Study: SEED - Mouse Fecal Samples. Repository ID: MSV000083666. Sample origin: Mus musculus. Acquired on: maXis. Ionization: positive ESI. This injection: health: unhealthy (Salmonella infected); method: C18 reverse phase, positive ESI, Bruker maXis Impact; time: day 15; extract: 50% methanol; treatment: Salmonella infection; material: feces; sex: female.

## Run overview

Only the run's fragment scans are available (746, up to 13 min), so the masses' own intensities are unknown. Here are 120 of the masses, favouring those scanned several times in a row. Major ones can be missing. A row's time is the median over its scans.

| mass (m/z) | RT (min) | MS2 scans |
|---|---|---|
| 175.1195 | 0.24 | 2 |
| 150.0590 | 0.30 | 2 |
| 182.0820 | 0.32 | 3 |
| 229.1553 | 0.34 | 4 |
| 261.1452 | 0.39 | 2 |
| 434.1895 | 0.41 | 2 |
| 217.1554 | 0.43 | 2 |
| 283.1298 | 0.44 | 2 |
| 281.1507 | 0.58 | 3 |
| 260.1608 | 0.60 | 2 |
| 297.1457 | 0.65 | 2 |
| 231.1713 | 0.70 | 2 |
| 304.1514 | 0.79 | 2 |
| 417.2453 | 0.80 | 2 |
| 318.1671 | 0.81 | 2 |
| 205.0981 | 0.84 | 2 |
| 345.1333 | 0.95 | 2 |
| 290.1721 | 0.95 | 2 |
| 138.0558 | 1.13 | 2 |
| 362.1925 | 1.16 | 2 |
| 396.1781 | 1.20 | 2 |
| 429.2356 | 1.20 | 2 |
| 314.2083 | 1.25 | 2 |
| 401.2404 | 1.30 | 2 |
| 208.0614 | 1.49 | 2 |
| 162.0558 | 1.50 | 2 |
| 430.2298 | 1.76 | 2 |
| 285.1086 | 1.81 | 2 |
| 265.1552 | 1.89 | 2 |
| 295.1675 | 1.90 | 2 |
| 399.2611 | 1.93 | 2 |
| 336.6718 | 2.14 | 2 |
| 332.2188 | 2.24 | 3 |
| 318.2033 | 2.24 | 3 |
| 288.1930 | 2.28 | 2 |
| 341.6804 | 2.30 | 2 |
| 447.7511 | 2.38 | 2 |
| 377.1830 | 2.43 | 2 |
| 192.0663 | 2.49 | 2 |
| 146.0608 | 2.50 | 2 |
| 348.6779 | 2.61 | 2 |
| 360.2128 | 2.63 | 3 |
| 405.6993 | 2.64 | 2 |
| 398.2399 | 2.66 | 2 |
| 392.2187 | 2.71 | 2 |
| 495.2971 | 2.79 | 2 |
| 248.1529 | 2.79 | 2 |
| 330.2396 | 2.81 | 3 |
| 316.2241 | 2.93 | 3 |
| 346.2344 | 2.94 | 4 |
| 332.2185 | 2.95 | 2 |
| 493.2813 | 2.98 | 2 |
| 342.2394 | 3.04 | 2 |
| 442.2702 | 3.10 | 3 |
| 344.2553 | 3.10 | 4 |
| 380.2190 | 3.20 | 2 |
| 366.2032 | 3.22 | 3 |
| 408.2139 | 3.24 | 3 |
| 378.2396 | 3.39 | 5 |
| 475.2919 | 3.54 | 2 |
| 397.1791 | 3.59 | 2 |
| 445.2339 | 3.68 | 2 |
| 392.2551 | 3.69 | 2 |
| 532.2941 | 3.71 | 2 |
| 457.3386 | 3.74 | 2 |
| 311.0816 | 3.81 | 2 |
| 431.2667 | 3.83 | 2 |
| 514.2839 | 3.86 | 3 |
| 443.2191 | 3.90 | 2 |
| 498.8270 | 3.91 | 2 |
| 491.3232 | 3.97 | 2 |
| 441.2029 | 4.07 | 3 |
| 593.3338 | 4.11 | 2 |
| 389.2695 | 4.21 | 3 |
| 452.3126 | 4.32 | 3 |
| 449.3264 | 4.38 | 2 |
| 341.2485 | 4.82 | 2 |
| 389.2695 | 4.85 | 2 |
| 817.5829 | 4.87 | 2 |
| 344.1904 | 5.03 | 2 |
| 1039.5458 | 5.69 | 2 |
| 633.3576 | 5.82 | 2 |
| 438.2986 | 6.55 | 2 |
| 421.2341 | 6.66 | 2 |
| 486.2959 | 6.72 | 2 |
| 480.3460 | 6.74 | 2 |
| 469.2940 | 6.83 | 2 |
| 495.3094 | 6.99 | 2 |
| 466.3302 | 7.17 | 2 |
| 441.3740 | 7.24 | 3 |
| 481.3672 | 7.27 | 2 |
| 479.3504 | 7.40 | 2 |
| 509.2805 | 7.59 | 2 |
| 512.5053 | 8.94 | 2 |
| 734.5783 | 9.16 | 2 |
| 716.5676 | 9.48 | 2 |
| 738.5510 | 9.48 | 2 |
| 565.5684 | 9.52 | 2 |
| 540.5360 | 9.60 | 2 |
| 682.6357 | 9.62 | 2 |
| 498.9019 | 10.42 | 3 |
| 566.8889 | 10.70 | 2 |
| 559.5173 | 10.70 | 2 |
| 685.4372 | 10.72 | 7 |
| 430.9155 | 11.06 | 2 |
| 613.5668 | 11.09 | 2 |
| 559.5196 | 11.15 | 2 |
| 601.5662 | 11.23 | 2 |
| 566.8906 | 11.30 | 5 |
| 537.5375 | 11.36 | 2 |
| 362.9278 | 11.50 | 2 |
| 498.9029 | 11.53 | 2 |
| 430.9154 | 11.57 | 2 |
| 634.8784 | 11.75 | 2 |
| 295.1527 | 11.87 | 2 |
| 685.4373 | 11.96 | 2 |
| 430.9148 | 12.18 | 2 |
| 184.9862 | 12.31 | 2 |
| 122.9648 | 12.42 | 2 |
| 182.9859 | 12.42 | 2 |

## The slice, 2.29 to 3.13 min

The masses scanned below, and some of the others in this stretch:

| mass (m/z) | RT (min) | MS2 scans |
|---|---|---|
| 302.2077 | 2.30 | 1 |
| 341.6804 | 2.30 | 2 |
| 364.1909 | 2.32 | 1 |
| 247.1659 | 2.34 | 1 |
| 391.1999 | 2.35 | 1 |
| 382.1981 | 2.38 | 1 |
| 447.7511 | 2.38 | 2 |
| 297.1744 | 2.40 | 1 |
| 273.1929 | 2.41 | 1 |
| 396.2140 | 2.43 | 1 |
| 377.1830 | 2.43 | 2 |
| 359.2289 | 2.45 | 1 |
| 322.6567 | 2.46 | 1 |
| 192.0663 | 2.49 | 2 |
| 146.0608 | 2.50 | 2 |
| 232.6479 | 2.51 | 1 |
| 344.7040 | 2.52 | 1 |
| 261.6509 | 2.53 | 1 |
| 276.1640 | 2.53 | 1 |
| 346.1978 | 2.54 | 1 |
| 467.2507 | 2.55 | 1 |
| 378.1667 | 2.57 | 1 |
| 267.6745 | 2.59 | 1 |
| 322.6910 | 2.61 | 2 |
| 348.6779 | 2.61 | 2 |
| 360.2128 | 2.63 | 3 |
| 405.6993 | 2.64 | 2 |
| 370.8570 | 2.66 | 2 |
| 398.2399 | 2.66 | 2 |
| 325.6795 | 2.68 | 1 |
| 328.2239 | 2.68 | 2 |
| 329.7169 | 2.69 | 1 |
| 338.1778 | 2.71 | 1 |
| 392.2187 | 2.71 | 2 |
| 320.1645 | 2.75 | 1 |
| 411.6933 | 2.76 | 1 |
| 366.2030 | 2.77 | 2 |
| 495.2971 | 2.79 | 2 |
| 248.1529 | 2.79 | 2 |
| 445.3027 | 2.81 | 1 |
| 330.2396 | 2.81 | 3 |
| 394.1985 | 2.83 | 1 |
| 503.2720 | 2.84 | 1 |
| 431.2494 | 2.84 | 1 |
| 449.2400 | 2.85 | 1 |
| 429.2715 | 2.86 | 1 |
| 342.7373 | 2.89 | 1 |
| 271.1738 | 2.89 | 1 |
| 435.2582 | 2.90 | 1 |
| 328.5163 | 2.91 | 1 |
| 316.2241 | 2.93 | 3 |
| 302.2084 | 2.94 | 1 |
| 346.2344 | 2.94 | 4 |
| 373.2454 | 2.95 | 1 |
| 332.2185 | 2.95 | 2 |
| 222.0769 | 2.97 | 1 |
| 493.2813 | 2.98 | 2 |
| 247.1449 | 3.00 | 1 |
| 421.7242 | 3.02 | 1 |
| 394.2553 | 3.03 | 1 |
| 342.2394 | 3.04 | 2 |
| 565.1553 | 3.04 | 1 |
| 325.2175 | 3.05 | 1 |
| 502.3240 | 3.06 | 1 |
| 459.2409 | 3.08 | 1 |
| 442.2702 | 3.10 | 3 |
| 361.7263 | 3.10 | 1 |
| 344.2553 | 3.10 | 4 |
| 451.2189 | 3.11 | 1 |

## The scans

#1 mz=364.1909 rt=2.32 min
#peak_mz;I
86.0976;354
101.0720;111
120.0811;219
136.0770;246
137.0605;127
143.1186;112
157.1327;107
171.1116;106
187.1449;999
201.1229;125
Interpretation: Ion formula probably C15H30N3O5S+.
Structure candidates for C15H29N3O5S [M+H]+, most likely first:
  20% Thr-Ile-Met, CCC(C)C(NC(=O)C(N)C(C)O)C(=O)NC(CCSC)C(=O)O
  9% Thr-Leu-Met, CSCCC(NC(=O)C(CC(C)C)NC(=O)C(N)C(C)O)C(=O)O
  5% Ile-Thr-Met, CCC(C)C(N)C(=O)NC(C(=O)NC(CCSC)C(=O)O)C(C)O
  5% Leu-Thr-Met, CSCCC(NC(=O)C(NC(=O)C(N)CC(C)C)C(C)O)C(=O)O
  61% something else

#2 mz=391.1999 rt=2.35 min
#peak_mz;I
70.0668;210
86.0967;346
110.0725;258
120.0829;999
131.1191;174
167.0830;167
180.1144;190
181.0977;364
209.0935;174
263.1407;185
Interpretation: Low-mass fragments fit 131.1191 C6H15N2O+, 86.0967 C5H12N+. Commonly read as 86.0967 (leucine or isoleucine immonium), though other structures fit.

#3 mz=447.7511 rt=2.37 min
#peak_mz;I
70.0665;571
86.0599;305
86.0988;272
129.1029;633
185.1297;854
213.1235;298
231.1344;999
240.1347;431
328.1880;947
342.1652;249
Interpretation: Low-mass fragments fit 86.0599 C4H8NO+.

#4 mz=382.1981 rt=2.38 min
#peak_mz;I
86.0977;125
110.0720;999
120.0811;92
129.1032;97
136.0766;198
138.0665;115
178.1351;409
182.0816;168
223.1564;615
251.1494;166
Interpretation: Likely formula C18H27N3O6 ([M+H]+, ion C18H28N3O6+). A better scan would help confirm this.
Structure candidates for C18H27N3O6 [M+H]+, most likely first:
  24% Ser-Leu-Tyr, CC(C)CC(NC(=O)C(N)CO)C(=O)NC(Cc1ccc(O)cc1)C(=O)O
  10% Ser-Ile-Tyr, CCC(C)C(NC(=O)C(N)CO)C(=O)NC(Cc1ccc(O)cc1)C(=O)O
  66% something else

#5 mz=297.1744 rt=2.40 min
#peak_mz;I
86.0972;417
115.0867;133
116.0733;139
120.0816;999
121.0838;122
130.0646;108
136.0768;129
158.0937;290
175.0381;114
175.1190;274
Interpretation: Low-mass fragments fit 136.0768 C8H10NO+, 120.0816 C8H10N+, 115.0867 C5H11N2O+, 86.0972 C5H12N+. Commonly read as 120.0816 (phenylalanine immonium), 86.0972 (leucine or isoleucine immonium), though other structures fit.

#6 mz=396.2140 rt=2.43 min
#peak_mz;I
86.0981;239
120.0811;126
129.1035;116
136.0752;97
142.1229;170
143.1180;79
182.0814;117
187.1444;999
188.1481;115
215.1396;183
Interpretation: Likely formula C19H29N3O6 ([M+H]+, ion C19H30N3O6+). Likely class: Polypeptides.
Structure candidates for C19H29N3O6 [M+H]+, most likely first:
  27% Thr-Leu-Tyr, CC(C)CC(NC(=O)C(N)C(C)O)C(=O)NC(Cc1ccc(O)cc1)C(=O)O
  11% Thr-Ile-Tyr, CCC(C)C(NC(=O)C(N)C(C)O)C(=O)NC(Cc1ccc(O)cc1)C(=O)O
  62% something else

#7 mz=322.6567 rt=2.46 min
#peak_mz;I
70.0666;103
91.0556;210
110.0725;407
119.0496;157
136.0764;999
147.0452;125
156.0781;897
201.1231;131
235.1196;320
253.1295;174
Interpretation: Low-mass fragments fit 91.0556 C7H7+. Commonly read as 91.0556 (benzyl or tropylium), though other structures fit.

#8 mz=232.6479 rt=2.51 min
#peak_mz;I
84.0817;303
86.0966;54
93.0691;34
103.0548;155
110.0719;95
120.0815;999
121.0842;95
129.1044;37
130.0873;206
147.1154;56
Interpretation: No annotation.

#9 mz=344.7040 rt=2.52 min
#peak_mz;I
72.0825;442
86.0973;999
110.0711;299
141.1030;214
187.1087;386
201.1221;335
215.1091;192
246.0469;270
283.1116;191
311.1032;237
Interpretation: Low-mass fragments fit 110.0711 C5H8N3+, 86.0973 C5H12N+. Commonly read as 110.0711 (histidine immonium), 86.0973 (leucine or isoleucine immonium), though other structures fit.

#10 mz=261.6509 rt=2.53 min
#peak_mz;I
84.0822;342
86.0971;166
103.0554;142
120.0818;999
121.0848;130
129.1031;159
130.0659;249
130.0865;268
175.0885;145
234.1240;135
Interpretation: Not annotated.

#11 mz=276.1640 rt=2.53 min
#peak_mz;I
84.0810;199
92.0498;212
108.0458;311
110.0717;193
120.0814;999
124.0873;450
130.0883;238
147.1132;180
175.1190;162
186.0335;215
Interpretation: Low-mass fragments fit 147.1132 C6H15N2O2+, 84.0810 C5H10N+. Commonly read as 84.0810 (lysine or pipecolate immonium), though other structures fit.

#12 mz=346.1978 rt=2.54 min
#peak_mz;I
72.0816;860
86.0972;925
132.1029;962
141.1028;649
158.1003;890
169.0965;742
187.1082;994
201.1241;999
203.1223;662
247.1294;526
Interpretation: Likely formula C15H27N3O6 ([M+H]+, ion C15H28N3O6+).
Structure candidates for C15H27N3O6 [M+H]+, most likely first:
  11% Val-Asp-Leu, CC(C)CC(NC(=O)C(CC(=O)O)NC(=O)C(N)C(C)C)C(=O)O
  89% something else

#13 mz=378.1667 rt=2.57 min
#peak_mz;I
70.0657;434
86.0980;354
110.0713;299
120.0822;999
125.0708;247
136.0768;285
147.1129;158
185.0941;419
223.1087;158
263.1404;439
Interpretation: Ion formula probably C18H24N3O6+.
Structure candidates for C18H23N3O6 [M+H]+, most likely first:
  15% Pro-Asp-Phe, O=C(O)CC(NC(=O)C1CCCN1)C(=O)NC(Cc1ccccc1)C(=O)O
  6% Asp-Pro-Phe, NC(CC(=O)O)C(=O)N1CCCC1C(=O)NC(Cc1ccccc1)C(=O)O
  6% Asp-Phe-Pro, NC(CC(=O)O)C(=O)NC(Cc1ccccc1)C(=O)N1CCCC1C(=O)O
  73% something else

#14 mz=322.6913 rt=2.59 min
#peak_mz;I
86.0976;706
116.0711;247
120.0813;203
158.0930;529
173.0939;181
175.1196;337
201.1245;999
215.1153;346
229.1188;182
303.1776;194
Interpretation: Low-mass fragments fit 120.0813 C8H10N+, 116.0711 C5H10NO2+, 86.0976 C5H12N+. Commonly read as 120.0813 (phenylalanine immonium), 86.0976 (leucine or isoleucine immonium), though other structures fit.

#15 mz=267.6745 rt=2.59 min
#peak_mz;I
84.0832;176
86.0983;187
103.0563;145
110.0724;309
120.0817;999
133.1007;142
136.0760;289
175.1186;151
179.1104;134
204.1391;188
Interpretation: Not annotated.

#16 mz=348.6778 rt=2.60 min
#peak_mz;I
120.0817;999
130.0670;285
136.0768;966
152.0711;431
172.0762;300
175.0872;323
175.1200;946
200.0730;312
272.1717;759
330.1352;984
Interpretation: Low-mass fragments fit 136.0768 C8H10NO+, 120.0817 C8H10N+. Commonly read as 136.0768 (tyrosine immonium), 120.0817 (phenylalanine immonium), though other structures fit.

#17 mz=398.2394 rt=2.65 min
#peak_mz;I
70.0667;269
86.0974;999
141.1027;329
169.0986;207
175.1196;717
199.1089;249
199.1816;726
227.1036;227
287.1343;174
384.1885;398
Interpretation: Low-mass fragments fit 86.0974 C5H12N+. Commonly read as 86.0974 (leucine or isoleucine immonium), though other structures fit.

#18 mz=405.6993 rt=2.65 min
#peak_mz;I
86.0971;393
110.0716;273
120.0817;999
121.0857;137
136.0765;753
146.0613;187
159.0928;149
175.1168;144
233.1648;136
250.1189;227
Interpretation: Low-mass fragments fit 120.0817 C8H10N+, 110.0716 C5H8N3+, 86.0971 C5H12N+. Commonly read as 120.0817 (phenylalanine immonium), 110.0716 (histidine immonium), though other structures fit.

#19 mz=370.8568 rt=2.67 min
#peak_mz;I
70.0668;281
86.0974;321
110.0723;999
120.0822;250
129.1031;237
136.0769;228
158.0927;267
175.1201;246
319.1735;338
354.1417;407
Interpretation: Low-mass fragments fit 158.0927 C6H12N3O2+, 136.0769 C8H10NO+, 120.0822 C8H10N+, 86.0974 C5H12N+. Commonly read as 136.0769 (tyrosine immonium), 120.0822 (phenylalanine immonium), 86.0974 (leucine or isoleucine immonium), though other structures fit.

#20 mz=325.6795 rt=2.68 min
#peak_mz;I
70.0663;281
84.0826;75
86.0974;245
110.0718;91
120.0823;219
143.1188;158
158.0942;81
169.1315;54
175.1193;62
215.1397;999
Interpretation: Low-mass fragments fit 120.0823 C8H10N+, 86.0974 C5H12N+, 70.0663 C4H8N+. Commonly read as 120.0823 (phenylalanine immonium), 86.0974 (leucine or isoleucine immonium), 70.0663 (proline immonium), though other structures fit.

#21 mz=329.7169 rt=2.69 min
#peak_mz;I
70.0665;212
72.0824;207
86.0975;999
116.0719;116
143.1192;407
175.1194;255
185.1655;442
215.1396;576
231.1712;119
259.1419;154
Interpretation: Low-mass fragments fit 116.0719 C5H10NO2+, 86.0975 C5H12N+, 70.0665 C4H8N+. Commonly read as 86.0975 (leucine or isoleucine immonium), 70.0665 (proline immonium), though other structures fit.

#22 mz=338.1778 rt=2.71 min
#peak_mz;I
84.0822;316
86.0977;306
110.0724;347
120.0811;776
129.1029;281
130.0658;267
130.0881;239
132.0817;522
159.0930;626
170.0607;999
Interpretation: Low-mass fragments fit 132.0817 C9H10N+, 130.0658 C9H8N+, 120.0811 C8H10N+, 86.0977 C5H12N+, 84.0822 C5H10N+. Commonly read as 130.0658 (indole methylene), 120.0811 (phenylalanine immonium), 86.0977 (leucine or isoleucine immonium), though other structures fit.

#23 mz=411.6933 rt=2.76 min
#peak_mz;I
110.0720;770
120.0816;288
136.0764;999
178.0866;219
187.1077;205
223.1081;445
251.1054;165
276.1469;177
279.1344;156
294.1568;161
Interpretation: Low-mass fragments fit 120.0816 C8H10N+. Commonly read as 120.0816 (phenylalanine immonium), though other structures fit.

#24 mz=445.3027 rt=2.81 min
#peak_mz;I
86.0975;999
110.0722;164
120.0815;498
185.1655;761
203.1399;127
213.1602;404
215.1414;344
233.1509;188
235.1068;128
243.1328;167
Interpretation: Likely formula C21H40N4O6 ([M+H]+, ion C21H41N4O6+). A better scan would help confirm this.

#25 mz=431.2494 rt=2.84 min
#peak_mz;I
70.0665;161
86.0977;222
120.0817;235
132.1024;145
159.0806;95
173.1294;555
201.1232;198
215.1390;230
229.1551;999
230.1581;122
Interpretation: Low-mass fragments fit 120.0817 C8H10N+, 86.0977 C5H12N+. Commonly read as 120.0817 (phenylalanine immonium), though other structures fit.

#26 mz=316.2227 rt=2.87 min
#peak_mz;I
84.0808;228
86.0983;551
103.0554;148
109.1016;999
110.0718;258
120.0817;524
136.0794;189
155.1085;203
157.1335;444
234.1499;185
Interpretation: Likely formula C15H29N3O4 ([M+H]+, ion C15H30N3O4+). A better scan would help confirm this.

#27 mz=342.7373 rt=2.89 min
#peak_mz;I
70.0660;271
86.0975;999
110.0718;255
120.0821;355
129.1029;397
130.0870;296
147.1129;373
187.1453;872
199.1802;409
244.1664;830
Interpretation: Low-mass fragments fit 120.0821 C8H10N+, 86.0975 C5H12N+, 70.0660 C4H8N+. Commonly read as 120.0821 (phenylalanine immonium), 86.0975 (leucine or isoleucine immonium), 70.0660 (proline immonium), though other structures fit.

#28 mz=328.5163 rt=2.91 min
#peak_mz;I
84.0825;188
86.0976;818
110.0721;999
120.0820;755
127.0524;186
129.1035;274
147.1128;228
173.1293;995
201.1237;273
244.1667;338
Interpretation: Low-mass fragments fit 120.0820 C8H10N+, 86.0976 C5H12N+. Commonly read as 120.0820 (phenylalanine immonium), 86.0976 (leucine or isoleucine immonium), though other structures fit.

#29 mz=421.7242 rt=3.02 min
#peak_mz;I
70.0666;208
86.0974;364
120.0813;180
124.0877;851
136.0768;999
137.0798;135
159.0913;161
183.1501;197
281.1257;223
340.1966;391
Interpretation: Low-mass fragments fit 136.0768 C8H10NO+, 120.0813 C8H10N+, 86.0974 C5H12N+. Commonly read as 136.0768 (tyrosine immonium), 120.0813 (phenylalanine immonium), 86.0974 (leucine or isoleucine immonium), though other structures fit.

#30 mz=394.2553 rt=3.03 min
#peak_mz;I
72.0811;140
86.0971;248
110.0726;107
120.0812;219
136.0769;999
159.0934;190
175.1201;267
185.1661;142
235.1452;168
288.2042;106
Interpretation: Low-mass fragments fit 136.0769 C8H10NO+, 120.0812 C8H10N+, 86.0971 C5H12N+, 72.0811 C4H10N+. Commonly read as 136.0769 (tyrosine immonium), 120.0812 (phenylalanine immonium), 86.0971 (leucine or isoleucine immonium), though other structures fit. Tentative formulas, best first: C17H36N3O7+, score 0.08.

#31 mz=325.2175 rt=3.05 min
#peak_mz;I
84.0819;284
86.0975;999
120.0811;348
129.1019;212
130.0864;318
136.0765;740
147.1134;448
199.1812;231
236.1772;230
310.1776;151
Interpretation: Low-mass fragments fit 147.1134 C6H15N2O2+, 120.0811 C8H10N+, 86.0975 C5H12N+, 84.0819 C5H10N+. Commonly read as 120.0811 (phenylalanine immonium), 86.0975 (leucine or isoleucine immonium), 84.0819 (lysine or pipecolate immonium), though other structures fit.

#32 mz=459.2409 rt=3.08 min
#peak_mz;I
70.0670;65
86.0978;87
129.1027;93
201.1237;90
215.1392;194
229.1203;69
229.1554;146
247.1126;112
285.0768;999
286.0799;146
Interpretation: Low-mass fragments fit 86.0978 C5H12N+.

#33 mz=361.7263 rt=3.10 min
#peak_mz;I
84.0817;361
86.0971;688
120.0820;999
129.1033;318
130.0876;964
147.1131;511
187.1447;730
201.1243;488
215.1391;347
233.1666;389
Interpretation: Low-mass fragments fit 147.1131 C6H15N2O2+, 130.0876 C6H12NO2+, 120.0820 C8H10N+, 86.0971 C5H12N+, 84.0817 C5H10N+. Commonly read as 120.0820 (phenylalanine immonium), 86.0971 (leucine or isoleucine immonium), 84.0817 (lysine or pipecolate immonium), though other structures fit.

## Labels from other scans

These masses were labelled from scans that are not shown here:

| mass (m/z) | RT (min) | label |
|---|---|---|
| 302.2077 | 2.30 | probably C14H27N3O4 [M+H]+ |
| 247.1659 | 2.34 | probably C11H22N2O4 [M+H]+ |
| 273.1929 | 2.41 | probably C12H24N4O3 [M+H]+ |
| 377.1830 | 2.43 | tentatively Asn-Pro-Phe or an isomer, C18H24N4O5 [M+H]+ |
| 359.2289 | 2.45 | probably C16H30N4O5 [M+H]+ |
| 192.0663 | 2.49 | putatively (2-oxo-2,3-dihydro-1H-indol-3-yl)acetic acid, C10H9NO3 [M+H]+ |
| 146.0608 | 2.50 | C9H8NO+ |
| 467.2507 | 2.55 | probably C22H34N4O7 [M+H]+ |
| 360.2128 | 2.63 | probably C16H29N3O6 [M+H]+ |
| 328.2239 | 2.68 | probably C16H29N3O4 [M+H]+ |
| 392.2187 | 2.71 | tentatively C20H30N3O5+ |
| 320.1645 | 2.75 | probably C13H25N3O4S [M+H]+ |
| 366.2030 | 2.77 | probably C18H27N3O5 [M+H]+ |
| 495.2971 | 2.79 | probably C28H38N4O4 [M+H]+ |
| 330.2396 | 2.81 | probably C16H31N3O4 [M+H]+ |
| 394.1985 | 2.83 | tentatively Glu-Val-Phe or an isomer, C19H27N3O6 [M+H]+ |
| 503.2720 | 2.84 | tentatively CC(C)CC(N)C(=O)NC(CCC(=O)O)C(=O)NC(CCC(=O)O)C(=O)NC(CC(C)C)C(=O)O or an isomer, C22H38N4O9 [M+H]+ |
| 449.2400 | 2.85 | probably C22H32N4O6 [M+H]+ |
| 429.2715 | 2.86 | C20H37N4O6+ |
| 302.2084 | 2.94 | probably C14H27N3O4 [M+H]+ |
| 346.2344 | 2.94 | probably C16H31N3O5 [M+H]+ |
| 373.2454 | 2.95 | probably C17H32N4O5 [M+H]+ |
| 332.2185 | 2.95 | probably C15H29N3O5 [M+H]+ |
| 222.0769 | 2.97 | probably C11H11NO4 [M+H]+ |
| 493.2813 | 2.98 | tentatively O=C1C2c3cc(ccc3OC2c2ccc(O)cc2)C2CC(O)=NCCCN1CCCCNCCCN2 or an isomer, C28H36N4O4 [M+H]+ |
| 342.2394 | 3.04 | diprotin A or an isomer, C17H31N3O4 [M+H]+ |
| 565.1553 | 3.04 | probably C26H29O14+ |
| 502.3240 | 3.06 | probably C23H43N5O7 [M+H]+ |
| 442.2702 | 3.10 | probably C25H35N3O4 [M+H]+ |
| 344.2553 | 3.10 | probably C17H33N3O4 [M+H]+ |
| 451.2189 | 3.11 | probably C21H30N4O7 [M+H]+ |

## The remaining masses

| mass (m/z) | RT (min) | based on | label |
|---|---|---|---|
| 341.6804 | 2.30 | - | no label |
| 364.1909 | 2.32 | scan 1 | tentatively C15H30N3O5S+ |
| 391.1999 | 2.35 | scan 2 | no label |
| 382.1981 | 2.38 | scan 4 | probably C18H27N3O6 [M+H]+ |
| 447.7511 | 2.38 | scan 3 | no label |
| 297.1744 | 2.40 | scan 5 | no label |
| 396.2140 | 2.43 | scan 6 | probably C19H29N3O6 [M+H]+ |
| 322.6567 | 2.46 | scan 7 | no label |
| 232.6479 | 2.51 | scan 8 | no label |
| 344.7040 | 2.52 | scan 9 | no label |
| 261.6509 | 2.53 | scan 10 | no label |
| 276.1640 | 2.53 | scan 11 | no label |
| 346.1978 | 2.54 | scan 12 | probably C15H27N3O6 [M+H]+ |
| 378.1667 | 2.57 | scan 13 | tentatively C18H24N3O6+ |
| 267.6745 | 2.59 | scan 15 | no label |
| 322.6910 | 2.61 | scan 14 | no label |
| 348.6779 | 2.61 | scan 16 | no label |
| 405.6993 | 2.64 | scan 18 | no label |
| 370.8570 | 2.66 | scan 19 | no label |
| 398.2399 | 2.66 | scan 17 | no label |
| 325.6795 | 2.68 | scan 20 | no label |
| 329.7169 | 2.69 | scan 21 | no label |
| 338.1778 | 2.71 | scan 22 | no label |
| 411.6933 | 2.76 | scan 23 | no label |
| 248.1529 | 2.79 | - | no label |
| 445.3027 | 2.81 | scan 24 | probably C21H40N4O6 [M+H]+ |
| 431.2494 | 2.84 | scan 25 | no label |
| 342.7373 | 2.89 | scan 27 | no label |
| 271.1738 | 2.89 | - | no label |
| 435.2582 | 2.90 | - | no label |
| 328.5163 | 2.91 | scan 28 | no label |
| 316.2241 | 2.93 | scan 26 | probably C15H29N3O4 [M+H]+ |
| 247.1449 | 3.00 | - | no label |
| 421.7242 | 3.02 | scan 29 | no label |
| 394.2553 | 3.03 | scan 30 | no label |
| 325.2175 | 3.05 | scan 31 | no label |
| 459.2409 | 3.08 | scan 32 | no label |
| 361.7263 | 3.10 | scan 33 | no label |